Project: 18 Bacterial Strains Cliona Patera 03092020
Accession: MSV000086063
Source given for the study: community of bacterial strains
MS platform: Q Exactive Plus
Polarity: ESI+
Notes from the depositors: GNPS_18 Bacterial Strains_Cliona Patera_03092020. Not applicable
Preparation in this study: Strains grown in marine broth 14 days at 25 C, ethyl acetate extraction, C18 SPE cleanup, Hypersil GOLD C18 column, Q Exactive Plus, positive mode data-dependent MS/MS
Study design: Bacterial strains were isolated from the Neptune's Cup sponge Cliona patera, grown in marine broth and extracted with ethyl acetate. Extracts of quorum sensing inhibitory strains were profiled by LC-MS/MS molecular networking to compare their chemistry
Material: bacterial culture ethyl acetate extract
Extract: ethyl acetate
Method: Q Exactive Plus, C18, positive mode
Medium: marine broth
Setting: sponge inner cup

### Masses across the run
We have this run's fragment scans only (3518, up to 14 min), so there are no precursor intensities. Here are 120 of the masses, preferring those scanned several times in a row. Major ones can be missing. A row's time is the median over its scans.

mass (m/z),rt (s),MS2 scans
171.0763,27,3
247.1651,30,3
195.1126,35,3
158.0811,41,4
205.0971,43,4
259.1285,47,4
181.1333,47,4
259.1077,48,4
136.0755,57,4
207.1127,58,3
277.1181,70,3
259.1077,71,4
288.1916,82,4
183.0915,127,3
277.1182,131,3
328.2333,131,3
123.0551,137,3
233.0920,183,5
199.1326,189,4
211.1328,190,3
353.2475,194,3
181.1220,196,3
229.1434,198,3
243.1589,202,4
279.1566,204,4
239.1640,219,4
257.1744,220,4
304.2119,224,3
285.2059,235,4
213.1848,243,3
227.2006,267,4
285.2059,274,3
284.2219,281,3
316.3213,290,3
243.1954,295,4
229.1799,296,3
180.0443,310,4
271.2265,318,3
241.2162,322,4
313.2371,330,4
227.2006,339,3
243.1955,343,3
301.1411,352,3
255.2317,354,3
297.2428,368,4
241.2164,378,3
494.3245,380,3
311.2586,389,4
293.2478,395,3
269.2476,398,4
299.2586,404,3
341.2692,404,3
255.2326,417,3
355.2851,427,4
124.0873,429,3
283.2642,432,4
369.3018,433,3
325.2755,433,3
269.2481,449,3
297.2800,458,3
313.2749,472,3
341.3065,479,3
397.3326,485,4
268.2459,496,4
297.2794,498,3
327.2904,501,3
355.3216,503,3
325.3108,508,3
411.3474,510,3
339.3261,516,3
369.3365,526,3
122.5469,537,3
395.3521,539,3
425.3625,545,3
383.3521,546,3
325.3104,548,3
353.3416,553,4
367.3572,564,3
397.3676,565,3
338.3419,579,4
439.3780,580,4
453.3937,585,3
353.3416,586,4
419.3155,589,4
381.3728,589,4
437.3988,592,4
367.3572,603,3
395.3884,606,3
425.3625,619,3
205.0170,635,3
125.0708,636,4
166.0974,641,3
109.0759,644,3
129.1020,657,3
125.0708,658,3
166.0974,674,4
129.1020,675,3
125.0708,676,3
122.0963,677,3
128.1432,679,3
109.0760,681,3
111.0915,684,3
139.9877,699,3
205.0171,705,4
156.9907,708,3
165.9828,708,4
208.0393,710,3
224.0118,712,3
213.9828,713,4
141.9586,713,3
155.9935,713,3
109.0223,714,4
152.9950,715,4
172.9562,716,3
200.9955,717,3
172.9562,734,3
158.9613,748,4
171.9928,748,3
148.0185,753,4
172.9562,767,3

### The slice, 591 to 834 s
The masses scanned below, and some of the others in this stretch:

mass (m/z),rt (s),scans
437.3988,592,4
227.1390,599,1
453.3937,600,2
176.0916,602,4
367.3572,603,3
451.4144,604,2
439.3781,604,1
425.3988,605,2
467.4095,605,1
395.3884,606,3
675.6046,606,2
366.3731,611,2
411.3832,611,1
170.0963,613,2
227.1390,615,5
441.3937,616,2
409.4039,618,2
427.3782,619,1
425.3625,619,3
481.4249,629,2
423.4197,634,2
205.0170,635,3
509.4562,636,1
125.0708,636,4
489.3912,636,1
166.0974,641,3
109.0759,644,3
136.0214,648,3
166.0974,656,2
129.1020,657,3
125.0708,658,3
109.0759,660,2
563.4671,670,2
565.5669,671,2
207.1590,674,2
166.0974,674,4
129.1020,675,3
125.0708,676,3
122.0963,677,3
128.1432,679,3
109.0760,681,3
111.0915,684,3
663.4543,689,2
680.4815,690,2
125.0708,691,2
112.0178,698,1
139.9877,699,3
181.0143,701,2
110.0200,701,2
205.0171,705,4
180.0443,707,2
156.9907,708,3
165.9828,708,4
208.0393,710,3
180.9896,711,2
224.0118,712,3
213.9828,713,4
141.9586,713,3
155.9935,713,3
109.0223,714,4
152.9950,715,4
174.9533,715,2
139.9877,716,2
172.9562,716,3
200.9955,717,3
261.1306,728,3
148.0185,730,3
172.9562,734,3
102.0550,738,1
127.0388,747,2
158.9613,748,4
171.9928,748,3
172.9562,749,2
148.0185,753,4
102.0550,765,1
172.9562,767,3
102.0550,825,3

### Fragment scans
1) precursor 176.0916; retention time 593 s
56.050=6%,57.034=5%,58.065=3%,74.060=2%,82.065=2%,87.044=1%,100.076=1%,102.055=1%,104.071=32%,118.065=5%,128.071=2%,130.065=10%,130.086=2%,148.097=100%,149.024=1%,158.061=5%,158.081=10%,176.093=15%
Assigned ions: 158.081 C7H12NO3+, 148.097 C6H14NO3+, 104.071 C4H10NO2+, 57.034 C3H5O+, 56.050 C3H6N+. C7H14NO4+; most likely C7H13NO4 as [M+H]+. No structure assigned. (p = 0.80). Class: Carboxylic acids and derivatives.
Chance of each structure for C7H13NO4 [M+H]+: O=C1OCCC1NCC(O)CO (in silico) 6%; O=C1OCCC1NC(CO)CO (in silico) 5%; 5,5-bis(hydroxymethyl)-3-methylmorpholin-2-one, CC1NC(CO)(CO)COC1=O 4%; other 85%

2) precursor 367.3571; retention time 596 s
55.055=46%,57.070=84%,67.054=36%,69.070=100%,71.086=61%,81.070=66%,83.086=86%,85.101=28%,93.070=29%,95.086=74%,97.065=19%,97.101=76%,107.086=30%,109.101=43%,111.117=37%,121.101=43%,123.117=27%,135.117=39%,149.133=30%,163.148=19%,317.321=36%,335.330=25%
Peaks explained: 83.086 C6H11+, 69.070 C5H9+. Ion formula C24H47O2+; adduct and structure open. (p = 1.00) Class: Fatty Acyls.

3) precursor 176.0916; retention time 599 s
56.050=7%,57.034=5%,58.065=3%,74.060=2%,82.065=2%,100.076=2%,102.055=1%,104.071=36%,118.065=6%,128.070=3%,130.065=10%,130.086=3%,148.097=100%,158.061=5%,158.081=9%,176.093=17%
Fragments: 148.097 C6H14NO3+, 104.071 C4H10NO2+. C7H14NO4+; most likely C7H13NO4 as [M+H]+. No structure assigned. (p = 0.80). Class: Carboxylic acids and derivatives.
Chance of each structure for C7H13NO4 [M+H]+: O=C1OCCC1NCC(O)CO (in silico) 6%; O=C1OCCC1NC(CO)CO (in silico) 5%; 5,5-bis(hydroxymethyl)-3-methylmorpholin-2-one, CC1NC(CO)(CO)COC1=O 4%; other 85%

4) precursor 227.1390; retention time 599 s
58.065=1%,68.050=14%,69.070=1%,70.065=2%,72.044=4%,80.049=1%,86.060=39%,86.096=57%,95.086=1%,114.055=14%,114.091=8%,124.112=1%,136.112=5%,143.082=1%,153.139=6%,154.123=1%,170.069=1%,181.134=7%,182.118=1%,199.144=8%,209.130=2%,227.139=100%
Neutral losses: CO (carbon monoxide) to 199.144. Characteristic ions: 86.096 leucine/isoleucine immonium. C11H18N2O3, seen as [M+H]+. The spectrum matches cyclo(L-Leu-L-4-Hyp), OC1CC2C(=O)NC(CC(C)C)C(=O)N2C1 (MSI level 2). Isomers are not excluded. Compound class: Carboxylic acids and derivatives.

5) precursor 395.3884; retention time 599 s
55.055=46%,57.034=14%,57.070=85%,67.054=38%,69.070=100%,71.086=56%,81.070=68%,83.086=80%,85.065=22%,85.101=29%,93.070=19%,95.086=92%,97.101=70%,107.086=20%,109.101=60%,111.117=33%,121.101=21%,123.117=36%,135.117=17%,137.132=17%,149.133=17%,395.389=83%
Fragment formulas: 97.101 C7H13+, 95.086 C7H11+, 83.086 C6H11+, 81.070 C6H9+, 69.070 C5H9+, 57.070 C4H9+. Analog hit: FA 22:1 | [M+H]+ | delta +56.0626 | +C4H8. Formula C26H50O2, [M+H]+. Probably C4H8 more (longer chain); the site is not known.

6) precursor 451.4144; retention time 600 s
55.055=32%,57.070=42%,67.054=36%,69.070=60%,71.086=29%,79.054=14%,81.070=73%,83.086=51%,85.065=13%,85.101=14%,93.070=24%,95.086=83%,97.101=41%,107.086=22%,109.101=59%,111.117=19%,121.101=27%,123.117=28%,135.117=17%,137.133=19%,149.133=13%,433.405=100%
Peaks explained: 433.405 C29H53O2+, 109.101 C8H13+, 95.086 C7H11+, 83.086 C6H11+, 81.070 C6H9+, 69.070 C5H9+. Ion formula C29H55O3+; adduct and structure open. (p = 0.92)

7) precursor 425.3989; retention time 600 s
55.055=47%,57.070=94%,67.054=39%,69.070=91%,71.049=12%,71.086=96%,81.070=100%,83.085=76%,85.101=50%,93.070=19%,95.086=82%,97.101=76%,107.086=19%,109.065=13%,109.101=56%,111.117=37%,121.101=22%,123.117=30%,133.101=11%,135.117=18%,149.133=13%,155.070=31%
Assigned product ions: 81.070 C6H9+, 71.086 C5H11+, 57.070 C4H9+. C27H53O3+; most likely C27H52O3 as [M+H]+. No structure assigned. (p = 0.80)

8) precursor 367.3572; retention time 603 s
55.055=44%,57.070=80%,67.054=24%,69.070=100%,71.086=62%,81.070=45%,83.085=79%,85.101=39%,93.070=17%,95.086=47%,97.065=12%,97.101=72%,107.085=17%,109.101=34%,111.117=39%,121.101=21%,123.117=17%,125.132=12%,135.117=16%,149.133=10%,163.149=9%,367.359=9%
Assigned ions: 97.101 C7H13+, 83.085 C6H11+, 69.070 C5H9+, 57.070 C4H9+. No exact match. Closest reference: FA 22:1 ([M+H]+ 339.3258), shifted by +28.0313 (+C2H4). That gives C24H46O2 ([M+H]+). Likely change: C2H4 more (chain two carbons longer, or two methyls).

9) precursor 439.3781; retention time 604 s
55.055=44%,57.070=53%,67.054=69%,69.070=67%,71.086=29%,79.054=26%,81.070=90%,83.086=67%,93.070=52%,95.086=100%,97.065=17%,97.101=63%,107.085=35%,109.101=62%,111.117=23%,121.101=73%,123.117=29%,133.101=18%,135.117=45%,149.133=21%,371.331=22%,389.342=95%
Fragment formulas: 121.101 C9H13+, 95.086 C7H11+, 81.070 C6H9+, 67.054 C5H7+. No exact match. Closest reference: MG 24:1 ([M+H]+ 441.3938), shifted by -2.0157 (-H2). So [M+H]+ of C27H50O4. Likely change: two fewer hydrogens (one more ring or double bond). The link is tentative.

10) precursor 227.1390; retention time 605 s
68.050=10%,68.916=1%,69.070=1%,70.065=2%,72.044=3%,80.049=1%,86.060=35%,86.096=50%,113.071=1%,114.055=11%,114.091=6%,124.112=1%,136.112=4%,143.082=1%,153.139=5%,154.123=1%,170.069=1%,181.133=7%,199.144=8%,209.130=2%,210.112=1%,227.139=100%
Assigned ions: 114.055 C5H8NO2+, 86.096 C5H12N+, 86.060 C4H8NO+. Level 2: cyclo(L-Leu-L-4-Hyp) | C11H18N2O3 | [M+H]+ | CC(C)CC1NC(=O)C2CC(O)CN2C1=O Regioisomers cannot be ruled out by MS2. (Carboxylic acids and derivatives)

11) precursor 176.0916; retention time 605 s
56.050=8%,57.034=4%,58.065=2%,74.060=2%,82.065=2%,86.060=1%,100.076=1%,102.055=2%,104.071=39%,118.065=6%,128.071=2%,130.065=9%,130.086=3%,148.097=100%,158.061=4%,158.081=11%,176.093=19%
Fragment formulas: 158.081 C7H12NO3+, 148.097 C6H14NO3+, 104.071 C4H10NO2+, 56.050 C3H6N+. C7H14NO4+; most likely C7H13NO4 as [M+H]+. No structure assigned. (p = 0.80). Class: Carboxylic acids and derivatives.
Chance of each structure for C7H13NO4 [M+H]+: O=C1OCCC1NCC(O)CO (in silico) 6%; O=C1OCCC1NC(CO)CO (in silico) 5%; 5,5-bis(hydroxymethyl)-3-methylmorpholin-2-one, CC1NC(CO)(CO)COC1=O 4%; other 85%

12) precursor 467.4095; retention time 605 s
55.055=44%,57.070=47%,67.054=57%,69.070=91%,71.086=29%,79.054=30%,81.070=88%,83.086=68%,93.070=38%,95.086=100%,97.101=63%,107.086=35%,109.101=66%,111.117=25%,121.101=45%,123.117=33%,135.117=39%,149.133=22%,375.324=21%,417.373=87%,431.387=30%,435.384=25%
Fragments: 95.086 C7H11+, 69.070 C5H9+. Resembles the [M+H]+ spectrum of MG 24:1 (m/z 441.3938); the precursor differs by +C2H2. So [M+H]+ of C29H54O4. The formula is firmer than the structure.

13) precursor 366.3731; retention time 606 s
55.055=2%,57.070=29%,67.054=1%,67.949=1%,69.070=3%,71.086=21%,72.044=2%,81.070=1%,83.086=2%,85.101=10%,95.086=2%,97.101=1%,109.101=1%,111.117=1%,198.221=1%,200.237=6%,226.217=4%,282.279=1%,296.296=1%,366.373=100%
Fragments: 71.086 C5H11+, 57.070 C4H9+. C24H48NO+; most likely C24H47NO as [M+H]+. No structure assigned. (p = 0.85) Class: Fatty Acyls.

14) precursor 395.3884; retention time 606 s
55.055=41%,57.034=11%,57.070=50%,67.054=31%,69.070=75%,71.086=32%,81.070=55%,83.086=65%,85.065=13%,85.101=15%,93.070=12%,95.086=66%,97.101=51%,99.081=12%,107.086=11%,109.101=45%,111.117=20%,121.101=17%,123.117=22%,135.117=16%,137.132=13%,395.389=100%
Fragments: 95.086 C7H11+, 83.086 C6H11+, 81.070 C6H9+, 69.070 C5H9+. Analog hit: FA 22:1 | [M+H]+ | delta +56.0626 | +C4H8. So [M+H]+ of C26H50O2. Reads as C4H8 more (longer chain).

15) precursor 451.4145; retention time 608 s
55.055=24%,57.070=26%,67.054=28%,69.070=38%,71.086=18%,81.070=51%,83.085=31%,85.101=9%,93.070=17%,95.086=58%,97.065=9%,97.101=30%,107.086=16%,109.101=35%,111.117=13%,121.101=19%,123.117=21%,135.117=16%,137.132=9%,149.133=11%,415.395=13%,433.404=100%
Assigned ions: 433.404 C29H53O2+, 95.086 C7H11+, 81.070 C6H9+, 69.070 C5H9+. Ion formula C29H55O3+; adduct and structure open. (p = 0.92)

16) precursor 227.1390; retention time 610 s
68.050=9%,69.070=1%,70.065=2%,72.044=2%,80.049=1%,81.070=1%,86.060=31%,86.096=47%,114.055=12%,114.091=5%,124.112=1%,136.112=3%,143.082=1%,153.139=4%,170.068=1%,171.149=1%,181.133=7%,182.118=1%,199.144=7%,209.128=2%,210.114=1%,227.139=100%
Neutral formula C11H18N2O3 ([M+H]+); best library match cyclo(L-Leu-L-4-Hyp), SMILES C(C)(C)CC1NC(=O)C2CC(O)CN2C1=O. A positional isomer or stereoisomer could give the same spectrum. (Carboxylic acids and derivatives)

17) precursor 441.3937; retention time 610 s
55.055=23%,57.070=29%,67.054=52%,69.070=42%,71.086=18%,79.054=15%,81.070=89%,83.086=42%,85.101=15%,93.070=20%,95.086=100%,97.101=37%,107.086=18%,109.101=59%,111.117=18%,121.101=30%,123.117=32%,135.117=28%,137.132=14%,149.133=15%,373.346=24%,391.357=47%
C27H53O4+; most likely C27H52O4 as [M+H]+. No structure assigned. (p = 0.97) Class: Fatty Acyls.

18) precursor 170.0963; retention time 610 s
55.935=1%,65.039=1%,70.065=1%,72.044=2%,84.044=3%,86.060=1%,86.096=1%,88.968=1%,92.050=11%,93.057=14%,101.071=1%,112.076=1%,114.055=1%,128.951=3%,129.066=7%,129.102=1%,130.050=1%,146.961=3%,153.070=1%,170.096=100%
Fragment formulas: 153.070 C12H9+, 92.050 C6H6N+, 70.065 C4H8N+. Ion formula C12H12N+; adduct and structure open. (p = 1.00) Class: Benzene and substituted derivatives.

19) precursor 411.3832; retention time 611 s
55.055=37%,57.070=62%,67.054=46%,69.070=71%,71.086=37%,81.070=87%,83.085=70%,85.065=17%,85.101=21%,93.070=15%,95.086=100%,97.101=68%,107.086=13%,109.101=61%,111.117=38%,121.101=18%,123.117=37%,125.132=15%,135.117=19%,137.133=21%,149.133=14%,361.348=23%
Assigned product ions: 97.101 C7H13+, 95.086 C7H11+, 83.085 C6H11+, 81.070 C6H9+, 69.070 C5H9+, 57.070 C4H9+. Ion formula C26H51O3+; adduct and structure open. (p = 0.99)

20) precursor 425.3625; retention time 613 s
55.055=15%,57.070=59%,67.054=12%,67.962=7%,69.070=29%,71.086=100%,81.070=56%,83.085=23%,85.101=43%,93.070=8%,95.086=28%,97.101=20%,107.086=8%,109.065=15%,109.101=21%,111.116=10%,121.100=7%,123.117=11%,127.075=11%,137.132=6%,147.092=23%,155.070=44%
C26H49O4+; most likely C26H48O4 as [M+H]+. No structure assigned. (p = 0.95).
Chance of each structure for C26H48O4 [M+H]+: DINCH, CC(C)CCCCCCOC(=O)C1CCCCC1C(=O)OCCCCCCC(C)C 22%; CC(C)CCCCCCCCCCCCCCCOC(=O)C1CCCCC1C(=O)O 10%; other 68%

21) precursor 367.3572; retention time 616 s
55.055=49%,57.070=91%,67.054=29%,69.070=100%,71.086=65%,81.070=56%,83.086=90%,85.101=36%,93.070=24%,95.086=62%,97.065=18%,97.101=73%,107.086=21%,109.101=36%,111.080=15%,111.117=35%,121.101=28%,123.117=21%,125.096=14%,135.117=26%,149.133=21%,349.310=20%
Peaks explained: 69.070 C5H9+, 57.070 C4H9+. Ion formula C24H47O2+; adduct and structure open. (p = 1.00) Class: Fatty Acyls.

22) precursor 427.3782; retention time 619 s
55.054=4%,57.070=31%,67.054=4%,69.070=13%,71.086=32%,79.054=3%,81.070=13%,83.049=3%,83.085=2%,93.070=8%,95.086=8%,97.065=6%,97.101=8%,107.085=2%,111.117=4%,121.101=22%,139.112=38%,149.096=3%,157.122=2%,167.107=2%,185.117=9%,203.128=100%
Peaks explained: 203.128 C10H19O4+, 139.112 C9H15O+, 71.086 C5H11+. C26H51O4+; most likely C26H50O4 as [M+H]+. No structure assigned. (p = 0.98). Class: Fatty Acyls.
Chance of each structure for C26H50O4 [M+H]+: bis (2ethylhexyl) sebacate, CCCCC(CC)COC(=O)CCCCCCCCC(=O)OCC(CC)CCCC 11%; Dioctyl sebacate, CCCCCCCCOC(=O)CCCCCCCCC(=O)OCCCCCCCC 8%; other 81%

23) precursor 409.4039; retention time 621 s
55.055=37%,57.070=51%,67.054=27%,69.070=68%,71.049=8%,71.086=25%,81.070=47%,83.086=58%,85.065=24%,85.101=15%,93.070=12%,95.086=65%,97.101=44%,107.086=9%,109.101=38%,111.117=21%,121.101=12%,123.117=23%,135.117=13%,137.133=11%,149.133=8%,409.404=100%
C27H53O2+; most likely C27H52O2 as [M+H]+. No structure assigned. (p = 0.87)

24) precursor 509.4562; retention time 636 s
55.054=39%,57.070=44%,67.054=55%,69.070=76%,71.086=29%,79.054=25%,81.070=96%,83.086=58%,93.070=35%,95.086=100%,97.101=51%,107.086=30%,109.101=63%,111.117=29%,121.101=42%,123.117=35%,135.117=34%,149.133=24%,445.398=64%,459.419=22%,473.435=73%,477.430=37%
Fragment formulas: 109.101 C8H13+, 95.086 C7H11+, 83.086 C6H11+, 81.070 C6H9+, 69.070 C5H9+, 67.054 C5H7+. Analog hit: MG 24:1 | [M+H]+ | delta +68.0626 | +C5H8. That gives C32H60O4 ([M+H]+). Treat the relationship as a lead only.

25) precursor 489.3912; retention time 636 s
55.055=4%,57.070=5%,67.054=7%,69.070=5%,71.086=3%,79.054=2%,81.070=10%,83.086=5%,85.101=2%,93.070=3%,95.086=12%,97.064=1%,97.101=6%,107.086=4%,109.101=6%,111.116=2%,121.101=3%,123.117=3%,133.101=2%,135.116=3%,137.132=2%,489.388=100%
Fragments with one fitting formula: 109.101 C8H13+, 97.101 C7H13+, 95.086 C7H11+, 81.070 C6H9+, 67.054 C5H7+. Tentative formulas, best first: C26H53N2O6+, score 0.18. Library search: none.

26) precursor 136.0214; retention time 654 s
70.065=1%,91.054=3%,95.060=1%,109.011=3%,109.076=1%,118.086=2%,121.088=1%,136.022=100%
Neutral losses: HCN to 109.011. Best ion formula, uncertain: C7H6NS+.

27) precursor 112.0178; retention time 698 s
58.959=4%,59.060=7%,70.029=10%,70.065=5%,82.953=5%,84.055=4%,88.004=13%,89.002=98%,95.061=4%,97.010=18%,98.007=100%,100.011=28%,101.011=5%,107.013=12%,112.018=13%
No confident formula. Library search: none.

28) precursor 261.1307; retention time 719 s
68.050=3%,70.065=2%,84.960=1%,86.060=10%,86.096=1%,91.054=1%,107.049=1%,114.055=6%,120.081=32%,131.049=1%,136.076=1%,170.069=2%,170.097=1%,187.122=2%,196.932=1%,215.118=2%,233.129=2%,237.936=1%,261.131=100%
Fragments with one fitting formula: 120.081 C8H10N+, 114.055 C5H8NO2+, 86.060 C4H8NO+, 70.065 C4H8N+, 68.050 C4H6N+. No confident formula. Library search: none.

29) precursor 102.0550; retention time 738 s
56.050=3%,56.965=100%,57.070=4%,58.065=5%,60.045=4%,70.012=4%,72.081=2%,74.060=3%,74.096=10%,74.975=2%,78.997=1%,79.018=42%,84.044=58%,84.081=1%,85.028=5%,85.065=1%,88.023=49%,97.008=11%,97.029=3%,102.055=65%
Neutral losses: H2O to 84.044. Fragment formulas: 85.028 C4H5O2+, 84.044 C4H6NO+, 60.045 C2H6NO+, 58.065 C3H8N+. Best ion formula, uncertain: C4H8NO2+. Some main peaks are unassigned, so the spectrum may be mixed.

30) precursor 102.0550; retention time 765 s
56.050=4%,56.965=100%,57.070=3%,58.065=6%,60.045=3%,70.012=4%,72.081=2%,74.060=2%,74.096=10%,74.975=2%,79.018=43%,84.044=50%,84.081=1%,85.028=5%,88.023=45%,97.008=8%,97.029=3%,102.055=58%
Neutral losses: H2O to 84.044. Fragments: 85.028 C4H5O2+, 84.044 C4H6NO+, 58.065 C3H8N+. Best ion formula, uncertain: C4H8NO2+.

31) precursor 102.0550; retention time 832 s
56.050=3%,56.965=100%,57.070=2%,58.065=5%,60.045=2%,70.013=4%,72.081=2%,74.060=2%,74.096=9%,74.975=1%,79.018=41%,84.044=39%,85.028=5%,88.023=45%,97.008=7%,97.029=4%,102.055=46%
Neutral losses: H2O to 84.044. Assigned product ions: 85.028 C4H5O2+, 84.044 C4H6NO+, 58.065 C3H8N+. Best ion formula, uncertain: C4H8NO2+. Some main peaks are unassigned, so the spectrum may be mixed.

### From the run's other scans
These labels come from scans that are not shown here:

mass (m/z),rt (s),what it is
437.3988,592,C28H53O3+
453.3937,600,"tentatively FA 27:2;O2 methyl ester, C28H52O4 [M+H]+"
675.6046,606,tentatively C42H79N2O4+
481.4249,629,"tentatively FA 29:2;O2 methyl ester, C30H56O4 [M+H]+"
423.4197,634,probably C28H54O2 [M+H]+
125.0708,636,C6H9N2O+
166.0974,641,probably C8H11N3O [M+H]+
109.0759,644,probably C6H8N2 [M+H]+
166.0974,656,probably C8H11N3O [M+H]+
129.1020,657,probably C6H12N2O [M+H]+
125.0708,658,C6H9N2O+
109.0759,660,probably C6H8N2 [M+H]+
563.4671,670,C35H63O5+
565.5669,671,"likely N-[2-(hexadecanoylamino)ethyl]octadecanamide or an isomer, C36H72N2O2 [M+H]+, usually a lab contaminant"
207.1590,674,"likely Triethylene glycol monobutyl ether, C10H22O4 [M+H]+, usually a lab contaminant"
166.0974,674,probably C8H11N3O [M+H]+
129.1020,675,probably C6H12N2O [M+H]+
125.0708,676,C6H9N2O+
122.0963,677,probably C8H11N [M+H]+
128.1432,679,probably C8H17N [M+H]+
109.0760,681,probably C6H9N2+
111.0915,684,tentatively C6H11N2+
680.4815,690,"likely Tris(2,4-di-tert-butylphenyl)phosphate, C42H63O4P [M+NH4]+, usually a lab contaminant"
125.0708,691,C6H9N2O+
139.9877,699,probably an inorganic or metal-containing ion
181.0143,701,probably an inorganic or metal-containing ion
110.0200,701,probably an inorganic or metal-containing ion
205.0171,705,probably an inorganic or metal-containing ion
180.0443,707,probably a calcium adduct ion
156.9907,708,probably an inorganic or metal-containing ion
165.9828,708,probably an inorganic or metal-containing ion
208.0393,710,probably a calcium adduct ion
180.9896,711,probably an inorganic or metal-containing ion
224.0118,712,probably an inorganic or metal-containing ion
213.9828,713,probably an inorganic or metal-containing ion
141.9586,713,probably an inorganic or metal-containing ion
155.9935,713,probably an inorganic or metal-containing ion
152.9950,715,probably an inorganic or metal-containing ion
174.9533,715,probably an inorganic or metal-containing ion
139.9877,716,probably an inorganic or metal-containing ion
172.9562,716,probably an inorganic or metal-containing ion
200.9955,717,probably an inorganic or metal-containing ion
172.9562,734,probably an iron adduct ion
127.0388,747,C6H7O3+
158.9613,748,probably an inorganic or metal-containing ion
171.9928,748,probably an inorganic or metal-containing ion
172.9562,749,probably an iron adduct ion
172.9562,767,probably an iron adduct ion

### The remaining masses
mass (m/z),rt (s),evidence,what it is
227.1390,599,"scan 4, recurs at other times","putatively cyclo(L-Leu-L-4-Hyp) or an isomer, C11H18N2O3 [M+H]+ (perhaps background, or a peak's tail)"
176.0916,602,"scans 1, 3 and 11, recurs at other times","probably C7H13NO4 [M+H]+ (perhaps background, or a peak's tail)"
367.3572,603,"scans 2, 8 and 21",probably C24H46O2 [M+H]+
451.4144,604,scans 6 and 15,C29H55O3+
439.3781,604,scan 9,probably C27H50O4 [M+H]+
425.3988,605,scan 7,probably C27H52O3 [M+H]+
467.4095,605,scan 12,probably C29H54O4 [M+H]+
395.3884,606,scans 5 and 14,probably C26H50O2 [M+H]+
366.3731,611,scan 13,probably C24H47NO [M+H]+
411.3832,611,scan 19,C26H51O3+
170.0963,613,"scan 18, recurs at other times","C12H12N+ (perhaps background, or a peak's tail)"
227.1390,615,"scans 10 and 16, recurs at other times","putatively cyclo(L-Leu-L-4-Hyp) or an isomer, C11H18N2O3 [M+H]+ (perhaps background, or a peak's tail)"
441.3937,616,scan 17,probably C27H52O4 [M+H]+
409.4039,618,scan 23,probably C27H52O2 [M+H]+
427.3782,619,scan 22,probably C26H50O4 [M+H]+
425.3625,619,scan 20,probably C26H48O4 [M+H]+
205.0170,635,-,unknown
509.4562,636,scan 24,probably C32H60O4 [M+H]+
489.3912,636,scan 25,unknown
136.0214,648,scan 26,tentatively C7H6NS+
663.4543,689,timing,"probably [M+H]+ of the molecule that gives 680.4815 (likely Tris(2,4-di-tert-butylphenyl)phosphate), usually a lab contaminant"
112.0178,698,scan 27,unknown
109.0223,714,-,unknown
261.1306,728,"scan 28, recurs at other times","unknown (perhaps background, or a peak's tail)"
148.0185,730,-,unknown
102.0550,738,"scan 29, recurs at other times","tentatively C4H8NO2+ (the spectrum may be mixed) (perhaps background, or a peak's tail)"
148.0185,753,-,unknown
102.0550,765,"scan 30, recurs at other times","tentatively C4H8NO2+ (perhaps background, or a peak's tail)"
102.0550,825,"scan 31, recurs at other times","tentatively C4H8NO2+ (the spectrum may be mixed) (perhaps background, or a peak's tail)"

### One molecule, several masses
- At 690 s, 2 masses probably come from one molecule, likely Tris(2,4-di-tert-butylphenyl)phosphate (C42H63O4P), usually a lab contaminant: 680.4815 [M+NH4]+ and 663.4543 [M+H]+.